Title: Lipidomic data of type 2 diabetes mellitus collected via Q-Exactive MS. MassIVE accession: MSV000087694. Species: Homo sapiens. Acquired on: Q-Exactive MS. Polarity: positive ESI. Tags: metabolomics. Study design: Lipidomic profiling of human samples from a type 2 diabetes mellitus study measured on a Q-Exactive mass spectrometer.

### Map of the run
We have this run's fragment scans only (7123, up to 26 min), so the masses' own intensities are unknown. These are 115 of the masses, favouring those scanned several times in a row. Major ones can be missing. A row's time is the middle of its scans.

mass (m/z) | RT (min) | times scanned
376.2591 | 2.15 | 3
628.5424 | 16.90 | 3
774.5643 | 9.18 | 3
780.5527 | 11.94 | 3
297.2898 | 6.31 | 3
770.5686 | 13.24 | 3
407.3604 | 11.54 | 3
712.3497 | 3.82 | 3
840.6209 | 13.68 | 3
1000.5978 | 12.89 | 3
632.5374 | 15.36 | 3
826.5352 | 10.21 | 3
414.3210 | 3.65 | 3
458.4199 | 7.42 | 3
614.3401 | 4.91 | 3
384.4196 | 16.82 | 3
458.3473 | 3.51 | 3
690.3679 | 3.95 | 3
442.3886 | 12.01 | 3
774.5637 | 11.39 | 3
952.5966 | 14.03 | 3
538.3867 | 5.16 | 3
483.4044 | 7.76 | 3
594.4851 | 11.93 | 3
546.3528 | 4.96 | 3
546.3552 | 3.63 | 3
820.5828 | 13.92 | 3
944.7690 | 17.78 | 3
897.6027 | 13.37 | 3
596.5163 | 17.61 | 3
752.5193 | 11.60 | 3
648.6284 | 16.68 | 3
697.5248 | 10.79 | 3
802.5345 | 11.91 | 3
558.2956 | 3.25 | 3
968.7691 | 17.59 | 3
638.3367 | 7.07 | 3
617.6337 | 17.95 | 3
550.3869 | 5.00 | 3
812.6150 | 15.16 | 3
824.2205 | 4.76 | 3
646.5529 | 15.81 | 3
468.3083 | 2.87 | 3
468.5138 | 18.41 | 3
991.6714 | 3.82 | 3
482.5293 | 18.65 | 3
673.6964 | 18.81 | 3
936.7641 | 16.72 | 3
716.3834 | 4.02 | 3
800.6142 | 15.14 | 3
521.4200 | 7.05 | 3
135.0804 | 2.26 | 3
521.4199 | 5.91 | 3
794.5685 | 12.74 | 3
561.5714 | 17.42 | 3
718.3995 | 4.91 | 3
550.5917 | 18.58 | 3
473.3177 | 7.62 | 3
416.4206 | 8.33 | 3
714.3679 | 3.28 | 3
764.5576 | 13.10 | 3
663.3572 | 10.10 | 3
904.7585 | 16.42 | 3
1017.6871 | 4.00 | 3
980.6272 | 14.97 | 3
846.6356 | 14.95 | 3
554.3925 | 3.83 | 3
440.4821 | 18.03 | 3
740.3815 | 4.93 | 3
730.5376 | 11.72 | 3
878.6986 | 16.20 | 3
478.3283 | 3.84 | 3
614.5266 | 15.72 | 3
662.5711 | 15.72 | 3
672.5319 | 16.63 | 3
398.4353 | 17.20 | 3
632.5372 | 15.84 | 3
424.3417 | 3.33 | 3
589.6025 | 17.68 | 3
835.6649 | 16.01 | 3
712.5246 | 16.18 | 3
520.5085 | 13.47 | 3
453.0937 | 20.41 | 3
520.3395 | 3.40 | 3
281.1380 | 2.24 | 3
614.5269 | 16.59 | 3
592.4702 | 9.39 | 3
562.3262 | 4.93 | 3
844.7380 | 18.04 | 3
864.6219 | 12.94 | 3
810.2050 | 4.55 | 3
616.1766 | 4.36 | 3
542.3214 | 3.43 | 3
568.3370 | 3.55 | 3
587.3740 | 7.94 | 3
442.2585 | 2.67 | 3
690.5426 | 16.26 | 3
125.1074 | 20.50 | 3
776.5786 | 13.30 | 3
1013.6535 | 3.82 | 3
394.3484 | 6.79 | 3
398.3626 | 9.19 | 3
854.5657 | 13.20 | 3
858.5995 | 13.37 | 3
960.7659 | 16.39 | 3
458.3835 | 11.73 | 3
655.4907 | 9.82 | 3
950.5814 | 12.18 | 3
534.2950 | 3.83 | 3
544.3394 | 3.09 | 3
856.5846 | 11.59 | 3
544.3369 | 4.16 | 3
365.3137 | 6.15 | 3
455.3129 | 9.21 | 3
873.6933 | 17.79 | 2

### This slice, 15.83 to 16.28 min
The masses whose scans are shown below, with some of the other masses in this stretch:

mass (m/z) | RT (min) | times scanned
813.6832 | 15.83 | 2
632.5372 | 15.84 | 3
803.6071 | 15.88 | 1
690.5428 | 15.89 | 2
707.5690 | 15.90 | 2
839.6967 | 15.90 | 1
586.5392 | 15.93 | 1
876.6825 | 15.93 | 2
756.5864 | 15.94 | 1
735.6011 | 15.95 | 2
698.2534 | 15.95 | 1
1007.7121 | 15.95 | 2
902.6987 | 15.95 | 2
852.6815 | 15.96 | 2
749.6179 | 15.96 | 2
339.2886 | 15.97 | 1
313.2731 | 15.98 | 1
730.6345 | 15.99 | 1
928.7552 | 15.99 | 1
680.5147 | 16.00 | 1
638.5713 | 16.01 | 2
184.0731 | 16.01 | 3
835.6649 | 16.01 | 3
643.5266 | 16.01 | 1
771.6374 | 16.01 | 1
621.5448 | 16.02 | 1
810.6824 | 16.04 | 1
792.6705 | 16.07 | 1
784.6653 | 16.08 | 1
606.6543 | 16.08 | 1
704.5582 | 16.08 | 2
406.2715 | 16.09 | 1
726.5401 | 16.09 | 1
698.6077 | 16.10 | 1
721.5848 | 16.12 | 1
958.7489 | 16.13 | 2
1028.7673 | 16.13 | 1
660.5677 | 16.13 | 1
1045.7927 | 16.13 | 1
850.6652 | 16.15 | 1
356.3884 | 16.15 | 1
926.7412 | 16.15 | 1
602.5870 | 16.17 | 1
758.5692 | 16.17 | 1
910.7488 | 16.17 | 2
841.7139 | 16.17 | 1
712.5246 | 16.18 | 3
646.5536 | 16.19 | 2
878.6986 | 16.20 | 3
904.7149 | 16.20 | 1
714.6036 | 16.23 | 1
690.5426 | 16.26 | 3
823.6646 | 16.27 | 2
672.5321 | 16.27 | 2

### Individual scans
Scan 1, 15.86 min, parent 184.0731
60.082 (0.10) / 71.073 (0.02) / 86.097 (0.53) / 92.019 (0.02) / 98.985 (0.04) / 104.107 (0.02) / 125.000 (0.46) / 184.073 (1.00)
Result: Composition C5H15NO4P+; not identified further. May be an in-source fragment.
Assigned peaks:
60.082: C3H10N+ (loss of C2H5O4P)
86.097: C5H12N+ (loss of H3PO4)
98.985: H4O4P+ (loss of C5H11N)
125.000: C2H6O4P+ (loss of C3H9N)
184.073: precursor

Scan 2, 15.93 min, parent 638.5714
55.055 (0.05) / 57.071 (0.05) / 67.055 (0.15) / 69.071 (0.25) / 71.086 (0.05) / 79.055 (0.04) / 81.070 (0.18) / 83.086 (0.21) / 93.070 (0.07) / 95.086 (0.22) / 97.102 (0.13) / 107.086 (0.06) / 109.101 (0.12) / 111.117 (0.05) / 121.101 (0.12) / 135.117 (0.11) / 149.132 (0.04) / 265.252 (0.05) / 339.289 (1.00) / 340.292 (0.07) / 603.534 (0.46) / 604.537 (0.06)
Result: DG 18:1_18:1, C39H72O5, [M+NH4]+; diacylglycerol by its class-specific fragments.
Assigned peaks:
55.055: C4H7+
57.071: C4H9+
67.055: C5H7+
69.071: C5H9+
71.086: C5H11+
79.055: C6H7+
81.070: C6H9+
83.086: C6H11+
93.070: C7H9+
95.086: C7H11+
97.102: C7H13+
107.086: C8H11+
109.101: C8H13+
111.117: C8H15+
121.101: C9H13+
135.117: C10H15+
149.132: C11H17+

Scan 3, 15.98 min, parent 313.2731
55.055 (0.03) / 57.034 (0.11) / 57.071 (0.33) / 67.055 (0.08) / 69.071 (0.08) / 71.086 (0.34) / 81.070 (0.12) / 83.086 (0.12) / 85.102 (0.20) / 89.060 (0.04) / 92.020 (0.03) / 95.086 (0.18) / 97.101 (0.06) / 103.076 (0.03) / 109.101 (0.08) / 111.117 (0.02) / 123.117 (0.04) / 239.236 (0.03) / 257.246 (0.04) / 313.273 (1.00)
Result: Composition C19H37O3+; not identified further. Class: Glycerolipids.
Assigned peaks:
55.055: C4H7+
57.034: C3H5O+
57.071: C4H9+
67.055: C5H7+
69.071: C5H9+
71.086: C5H11+
81.070: C6H9+
83.086: C6H11+
85.102: C6H13+
95.086: C7H11+
97.101: C7H13+
103.076: C5H11O2+
109.101: C8H13+
111.117: C8H15+
123.117: C9H15+ (loss of C10H22O3)
313.273: precursor

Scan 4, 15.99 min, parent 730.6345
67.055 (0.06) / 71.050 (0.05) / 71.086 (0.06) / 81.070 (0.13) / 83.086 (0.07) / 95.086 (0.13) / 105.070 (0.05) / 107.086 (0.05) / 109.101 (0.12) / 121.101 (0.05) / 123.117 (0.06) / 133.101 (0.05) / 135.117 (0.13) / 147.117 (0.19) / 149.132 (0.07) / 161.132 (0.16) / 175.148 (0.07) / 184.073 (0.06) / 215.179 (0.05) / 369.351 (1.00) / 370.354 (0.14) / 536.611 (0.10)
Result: Fragments with one fitting formula: 135.117 C10H15+, 123.117 C9H15+, 109.101 C8H13+, 107.086 C8H11+, 95.086 C7H11+, 83.086 C6H11+, 81.070 C6H9+, 71.086 C5H11+, 71.050 C4H7O+, 67.055 C5H7+.

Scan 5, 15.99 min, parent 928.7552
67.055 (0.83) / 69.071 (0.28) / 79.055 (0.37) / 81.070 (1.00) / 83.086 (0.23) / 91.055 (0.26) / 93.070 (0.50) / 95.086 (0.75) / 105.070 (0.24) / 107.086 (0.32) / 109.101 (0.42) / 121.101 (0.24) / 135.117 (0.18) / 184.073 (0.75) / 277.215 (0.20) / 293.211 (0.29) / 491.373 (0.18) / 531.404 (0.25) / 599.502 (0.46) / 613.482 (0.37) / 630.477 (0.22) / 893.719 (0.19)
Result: Fragments with one fitting formula: 135.117 C10H15+, 121.101 C9H13+, 109.101 C8H13+, 107.086 C8H11+, 105.070 C8H9+, 95.086 C7H11+, 93.070 C7H9+, 91.055 C7H7+, 83.086 C6H11+, 81.070 C6H9+, 79.055 C6H7+, 69.071 C5H9+, 67.055 C5H7+.

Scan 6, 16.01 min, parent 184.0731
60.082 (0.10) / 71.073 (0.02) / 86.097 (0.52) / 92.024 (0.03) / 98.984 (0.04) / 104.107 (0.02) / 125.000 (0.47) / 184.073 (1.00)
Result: Composition C5H15NO4P+; not identified further.
Assigned peaks:
60.082: C3H10N+ (loss of C2H5O4P)
86.097: C5H12N+ (loss of H3PO4)
98.984: H4O4P+ (loss of C5H11N)
125.000: C2H6O4P+ (loss of C3H9N)
184.073: precursor

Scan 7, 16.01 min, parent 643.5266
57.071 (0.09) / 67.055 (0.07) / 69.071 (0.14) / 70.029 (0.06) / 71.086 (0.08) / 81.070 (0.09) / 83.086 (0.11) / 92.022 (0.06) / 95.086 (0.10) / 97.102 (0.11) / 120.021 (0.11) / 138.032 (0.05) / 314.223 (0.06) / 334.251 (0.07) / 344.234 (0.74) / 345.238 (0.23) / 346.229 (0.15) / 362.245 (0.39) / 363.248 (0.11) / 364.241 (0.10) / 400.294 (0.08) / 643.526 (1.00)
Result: Comes out with scan 2, and the two masses fit one molecule, C39H72O5, as [M+NH4]+ there and [M+Na]+ here. The ion is then C39H72NaO5+.

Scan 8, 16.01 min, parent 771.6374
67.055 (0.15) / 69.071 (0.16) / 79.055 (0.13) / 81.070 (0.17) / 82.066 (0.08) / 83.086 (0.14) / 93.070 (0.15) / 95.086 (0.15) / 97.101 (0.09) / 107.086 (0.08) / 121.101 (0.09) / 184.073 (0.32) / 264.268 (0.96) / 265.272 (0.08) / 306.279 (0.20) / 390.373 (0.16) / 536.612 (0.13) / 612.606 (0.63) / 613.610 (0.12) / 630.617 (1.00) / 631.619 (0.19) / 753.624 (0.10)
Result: Best ion formula, uncertain: C44H88N2O6P+. A better scan would help confirm this.

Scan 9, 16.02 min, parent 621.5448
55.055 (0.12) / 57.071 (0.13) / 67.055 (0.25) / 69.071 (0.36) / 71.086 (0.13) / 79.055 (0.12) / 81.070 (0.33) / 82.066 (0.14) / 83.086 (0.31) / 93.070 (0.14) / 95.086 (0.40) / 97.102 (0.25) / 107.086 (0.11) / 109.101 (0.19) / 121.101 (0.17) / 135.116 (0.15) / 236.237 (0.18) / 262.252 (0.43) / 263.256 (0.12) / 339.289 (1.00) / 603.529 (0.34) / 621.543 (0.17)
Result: Comes out with scan 2, and together they fit one molecule, C39H72O5, as [M+NH4]+ there and [M+H]+ here. That would make the ion C39H73O5+.
Assigned peaks:
55.055: C4H7+
57.071: C4H9+
67.055: C5H7+
69.071: C5H9+
71.086: C5H11+
79.055: C6H7+
81.070: C6H9+
83.086: C6H11+
93.070: C7H9+
95.086: C7H11+
97.102: C7H13+
107.086: C8H11+
109.101: C8H13+
121.101: C9H13+
135.116: C10H15+
621.543: precursor

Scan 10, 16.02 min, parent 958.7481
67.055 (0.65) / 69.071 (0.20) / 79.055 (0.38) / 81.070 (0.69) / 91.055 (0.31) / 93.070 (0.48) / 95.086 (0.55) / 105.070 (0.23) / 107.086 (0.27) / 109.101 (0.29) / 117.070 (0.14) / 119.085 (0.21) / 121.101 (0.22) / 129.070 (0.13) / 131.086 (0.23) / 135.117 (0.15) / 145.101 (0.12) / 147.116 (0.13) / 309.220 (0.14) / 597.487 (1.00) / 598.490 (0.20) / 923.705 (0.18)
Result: Fragments with one fitting formula: 131.086 C10H11+, 129.070 C10H9+, 121.101 C9H13+, 119.085 C9H11+, 117.070 C9H9+, 109.101 C8H13+, 107.086 C8H11+, 105.070 C8H9+, 95.086 C7H11+, 93.070 C7H9+, 91.055 C7H7+, 81.070 C6H9+, 79.055 C6H7+, 69.071 C5H9+, 67.055 C5H7+.

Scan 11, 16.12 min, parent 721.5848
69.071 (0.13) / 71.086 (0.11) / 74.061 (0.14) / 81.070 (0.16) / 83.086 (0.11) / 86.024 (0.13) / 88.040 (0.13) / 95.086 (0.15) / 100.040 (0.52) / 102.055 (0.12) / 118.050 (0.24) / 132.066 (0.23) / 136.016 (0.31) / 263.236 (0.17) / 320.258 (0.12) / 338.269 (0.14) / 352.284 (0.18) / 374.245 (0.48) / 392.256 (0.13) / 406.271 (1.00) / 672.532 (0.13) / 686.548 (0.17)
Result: Fragments with one fitting formula: 132.066 C5H10NO3+, 118.050 C4H8NO3+, 102.055 C4H8NO2+, 100.040 C4H6NO2+, 95.086 C7H11+, 88.040 C3H6NO2+, 86.024 C3H4NO2+, 83.086 C6H11+, 81.070 C6H9+, 74.061 C3H8NO+, 71.086 C5H11+.

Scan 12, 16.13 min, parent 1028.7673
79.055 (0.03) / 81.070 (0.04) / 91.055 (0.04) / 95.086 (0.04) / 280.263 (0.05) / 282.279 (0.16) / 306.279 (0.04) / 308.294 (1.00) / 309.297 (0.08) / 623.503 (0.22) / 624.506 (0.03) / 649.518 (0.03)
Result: Best ion formula, uncertain: C61H107NO9P+.

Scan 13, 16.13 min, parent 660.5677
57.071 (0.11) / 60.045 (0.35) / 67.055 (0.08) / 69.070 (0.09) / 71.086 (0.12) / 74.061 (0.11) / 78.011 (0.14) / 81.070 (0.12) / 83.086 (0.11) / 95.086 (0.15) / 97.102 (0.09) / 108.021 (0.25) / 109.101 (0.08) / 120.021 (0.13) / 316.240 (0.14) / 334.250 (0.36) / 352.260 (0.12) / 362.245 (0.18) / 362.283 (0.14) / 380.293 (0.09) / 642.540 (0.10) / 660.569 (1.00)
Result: Fragments with one fitting formula: 109.101 C8H13+, 97.102 C7H13+, 95.086 C7H11+, 83.086 C6H11+, 81.070 C6H9+, 74.061 C3H8NO+, 71.086 C5H11+, 69.070 C5H9+, 67.055 C5H7+.

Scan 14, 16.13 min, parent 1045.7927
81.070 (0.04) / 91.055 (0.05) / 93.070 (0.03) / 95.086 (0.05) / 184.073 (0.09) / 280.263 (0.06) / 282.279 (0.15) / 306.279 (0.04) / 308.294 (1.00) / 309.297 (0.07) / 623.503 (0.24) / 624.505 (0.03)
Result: Fragments with one fitting formula: 95.086 C7H11+, 91.055 C7H7+.

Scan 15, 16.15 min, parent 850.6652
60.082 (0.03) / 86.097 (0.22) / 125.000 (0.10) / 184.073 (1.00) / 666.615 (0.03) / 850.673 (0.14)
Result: Probably PC O-42:5, C50H92NO7P, as [M+H]+.
Assigned peaks:
86.097: C5H12N+
125.000: C2H6O4P+
184.073: C5H15NO4P+
850.673: precursor

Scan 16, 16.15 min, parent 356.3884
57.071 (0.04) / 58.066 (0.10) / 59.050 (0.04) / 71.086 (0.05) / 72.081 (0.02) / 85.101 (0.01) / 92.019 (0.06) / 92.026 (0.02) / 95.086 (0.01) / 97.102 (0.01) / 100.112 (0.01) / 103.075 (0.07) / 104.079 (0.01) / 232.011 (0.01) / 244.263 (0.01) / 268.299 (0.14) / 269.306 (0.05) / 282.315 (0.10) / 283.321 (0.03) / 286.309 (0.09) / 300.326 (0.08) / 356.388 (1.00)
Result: Best ion formula, uncertain: C23H50NO+.

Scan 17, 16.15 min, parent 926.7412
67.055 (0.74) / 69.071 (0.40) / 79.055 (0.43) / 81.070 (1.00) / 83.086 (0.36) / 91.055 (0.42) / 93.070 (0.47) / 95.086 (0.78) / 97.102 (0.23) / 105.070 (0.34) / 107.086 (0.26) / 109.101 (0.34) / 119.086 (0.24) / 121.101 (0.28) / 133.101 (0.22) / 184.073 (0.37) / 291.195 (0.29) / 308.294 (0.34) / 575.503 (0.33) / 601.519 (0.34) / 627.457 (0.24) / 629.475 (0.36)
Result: Fragments with one fitting formula: 133.101 C10H13+, 121.101 C9H13+, 119.086 C9H11+, 109.101 C8H13+, 107.086 C8H11+, 105.070 C8H9+, 97.102 C7H13+, 95.086 C7H11+, 93.070 C7H9+, 91.055 C7H7+, 83.086 C6H11+, 81.070 C6H9+, 79.055 C6H7+, 69.071 C5H9+, 67.055 C5H7+.

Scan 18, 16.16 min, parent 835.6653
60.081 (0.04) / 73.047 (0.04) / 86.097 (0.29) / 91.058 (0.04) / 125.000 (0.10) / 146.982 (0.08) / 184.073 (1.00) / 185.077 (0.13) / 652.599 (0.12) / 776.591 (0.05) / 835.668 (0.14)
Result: Best ion formula, uncertain: C47H93N2NaO6P+.
Assigned peaks:
86.097: C5H12N+
146.982: C2H5NaO4P+
835.668: precursor

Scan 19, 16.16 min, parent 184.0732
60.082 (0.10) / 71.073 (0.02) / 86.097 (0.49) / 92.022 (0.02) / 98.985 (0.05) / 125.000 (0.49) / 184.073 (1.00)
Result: Composition C5H15NO4P+; not identified further.
Assigned peaks:
60.082: C3H10N+ (loss of C2H5O4P)
86.097: C5H12N+ (loss of H3PO4)
98.985: H4O4P+ (loss of C5H11N)
125.000: C2H6O4P+ (loss of C3H9N)
184.073: precursor

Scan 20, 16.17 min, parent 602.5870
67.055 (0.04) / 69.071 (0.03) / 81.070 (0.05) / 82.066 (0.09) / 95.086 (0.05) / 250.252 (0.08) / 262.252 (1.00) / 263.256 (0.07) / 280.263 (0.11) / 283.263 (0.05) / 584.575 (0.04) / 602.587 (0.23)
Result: Composition C40H76NO2+; not identified further.

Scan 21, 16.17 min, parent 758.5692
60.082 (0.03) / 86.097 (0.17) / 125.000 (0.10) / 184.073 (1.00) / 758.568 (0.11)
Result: [M+H]+ of PC 34:2, C42H80NO8P (rule-based lipid annotation). Sum composition; the individual chains are not resolved.
Assigned peaks:
86.097: C5H12N+
125.000: C2H6O4P+
184.073: C5H15NO4P+
758.568: precursor

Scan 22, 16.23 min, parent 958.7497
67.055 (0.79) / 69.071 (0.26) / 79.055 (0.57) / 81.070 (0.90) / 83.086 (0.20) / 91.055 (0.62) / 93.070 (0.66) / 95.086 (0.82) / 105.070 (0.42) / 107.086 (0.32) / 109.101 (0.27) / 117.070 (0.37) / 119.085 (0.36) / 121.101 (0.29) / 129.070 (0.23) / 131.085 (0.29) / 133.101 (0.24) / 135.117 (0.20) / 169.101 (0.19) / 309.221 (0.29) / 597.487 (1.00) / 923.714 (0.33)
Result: Precursor ion composition C61H100NO7+; no structure assigned.
Assigned peaks:
67.055: C5H7+
69.071: C5H9+
79.055: C6H7+
81.070: C6H9+
83.086: C6H11+
91.055: C7H7+
93.070: C7H9+
95.086: C7H11+
105.070: C8H9+
107.086: C8H11+
109.101: C8H13+
117.070: C9H9+
119.085: C9H11+
121.101: C9H13+
129.070: C10H9+
131.085: C10H11+
133.101: C10H13+
135.117: C10H15+
169.101: C13H13+
923.714: C61H95O6+ (loss of H2O + NH3)

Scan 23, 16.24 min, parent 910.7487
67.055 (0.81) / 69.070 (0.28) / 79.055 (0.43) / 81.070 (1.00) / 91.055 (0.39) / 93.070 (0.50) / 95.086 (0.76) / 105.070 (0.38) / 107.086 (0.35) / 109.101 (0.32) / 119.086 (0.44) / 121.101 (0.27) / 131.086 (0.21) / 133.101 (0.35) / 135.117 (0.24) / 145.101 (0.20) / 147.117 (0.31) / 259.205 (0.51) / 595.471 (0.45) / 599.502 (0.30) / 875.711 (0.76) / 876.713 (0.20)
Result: Likely formula C57H96O7 ([M+NH4]+, ion C57H100NO7+).
Assigned peaks:
67.055: C5H7+
69.070: C5H9+
79.055: C6H7+
81.070: C6H9+
91.055: C7H7+
93.070: C7H9+
95.086: C7H11+
105.070: C8H9+
107.086: C8H11+
109.101: C8H13+
119.086: C9H11+
121.101: C9H13+
131.086: C10H11+
133.101: C10H13+
135.117: C10H15+
145.101: C11H13+
147.117: C11H15+
595.471: C39H63O4+

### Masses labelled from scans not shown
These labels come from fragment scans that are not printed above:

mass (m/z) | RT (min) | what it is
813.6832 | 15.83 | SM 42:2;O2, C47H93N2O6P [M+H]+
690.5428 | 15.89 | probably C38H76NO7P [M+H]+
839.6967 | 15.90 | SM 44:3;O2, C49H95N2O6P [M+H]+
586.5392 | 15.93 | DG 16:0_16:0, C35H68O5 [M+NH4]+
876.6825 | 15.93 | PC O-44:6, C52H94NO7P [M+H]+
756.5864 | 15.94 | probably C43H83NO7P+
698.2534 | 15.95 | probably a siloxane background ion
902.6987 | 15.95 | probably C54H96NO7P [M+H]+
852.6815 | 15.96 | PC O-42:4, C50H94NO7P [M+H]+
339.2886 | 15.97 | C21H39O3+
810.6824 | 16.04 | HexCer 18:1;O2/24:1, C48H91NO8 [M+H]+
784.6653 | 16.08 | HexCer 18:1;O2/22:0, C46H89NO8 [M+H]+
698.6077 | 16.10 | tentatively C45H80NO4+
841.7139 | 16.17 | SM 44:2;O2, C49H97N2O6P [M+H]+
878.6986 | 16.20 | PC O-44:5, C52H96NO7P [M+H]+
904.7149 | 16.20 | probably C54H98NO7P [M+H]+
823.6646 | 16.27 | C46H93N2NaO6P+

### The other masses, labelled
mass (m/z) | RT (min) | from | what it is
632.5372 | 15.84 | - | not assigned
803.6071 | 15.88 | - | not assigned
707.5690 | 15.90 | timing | probably [M+NH4]+ of the molecule that gives 690.5428 (C38H76NO7P)
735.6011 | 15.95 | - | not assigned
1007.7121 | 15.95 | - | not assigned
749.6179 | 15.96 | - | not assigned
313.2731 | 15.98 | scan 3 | C19H37O3+
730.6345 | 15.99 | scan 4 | not assigned
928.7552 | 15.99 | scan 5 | not assigned
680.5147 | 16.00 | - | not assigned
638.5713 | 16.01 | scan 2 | DG 18:1_18:1, C39H72O5 [M+NH4]+
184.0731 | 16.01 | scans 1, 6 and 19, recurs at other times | C5H15NO4P+ (perhaps background, or a peak's tail)
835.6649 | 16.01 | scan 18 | tentatively C47H93N2NaO6P+
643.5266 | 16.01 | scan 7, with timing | probably [M+Na]+ of the molecule that gives 638.5713 (DG 18:1_18:1)
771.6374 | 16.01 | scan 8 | tentatively C44H88N2O6P+
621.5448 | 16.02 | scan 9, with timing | probably [M+H]+ of the molecule that gives 638.5713 (DG 18:1_18:1)
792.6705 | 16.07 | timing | probably [M+H-H2O]+ of the molecule that gives 810.6824 (HexCer 18:1;O2/24:1)
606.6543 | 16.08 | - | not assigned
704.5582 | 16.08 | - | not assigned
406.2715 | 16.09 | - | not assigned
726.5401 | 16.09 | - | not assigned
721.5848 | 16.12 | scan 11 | not assigned
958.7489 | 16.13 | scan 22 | C61H100NO7+
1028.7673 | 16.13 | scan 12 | tentatively C61H107NO9P+
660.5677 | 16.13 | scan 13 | not assigned
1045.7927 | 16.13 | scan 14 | not assigned
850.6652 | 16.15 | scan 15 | likely PC O-42:5, C50H92NO7P [M+H]+
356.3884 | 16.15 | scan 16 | tentatively C23H50NO+
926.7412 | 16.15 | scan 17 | not assigned
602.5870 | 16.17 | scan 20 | probably C40H76NO2+
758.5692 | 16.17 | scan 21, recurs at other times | PC 34:2, C42H80NO8P [M+H]+ (perhaps background, or a peak's tail)
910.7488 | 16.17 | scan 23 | probably C57H96O7 [M+NH4]+
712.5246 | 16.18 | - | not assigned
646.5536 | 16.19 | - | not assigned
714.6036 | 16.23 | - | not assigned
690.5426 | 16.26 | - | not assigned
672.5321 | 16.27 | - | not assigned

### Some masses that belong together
- At 15.89 min, 2 masses probably come from one molecule, C38H76NO7P: 690.5428 [M+H]+ and 707.5690 [M+NH4]+.
- At 16.01 min, 3 masses probably come from one molecule, DG 18:1_18:1 (C39H72O5): 638.5713 [M+NH4]+, 621.5448 [M+H]+ and 643.5266 [M+Na]+.
- At 16.04 min, 2 masses probably come from one molecule, HexCer 18:1;O2/24:1 (C48H91NO8): 810.6824 [M+H]+ and 792.6705 [M+H-H2O]+.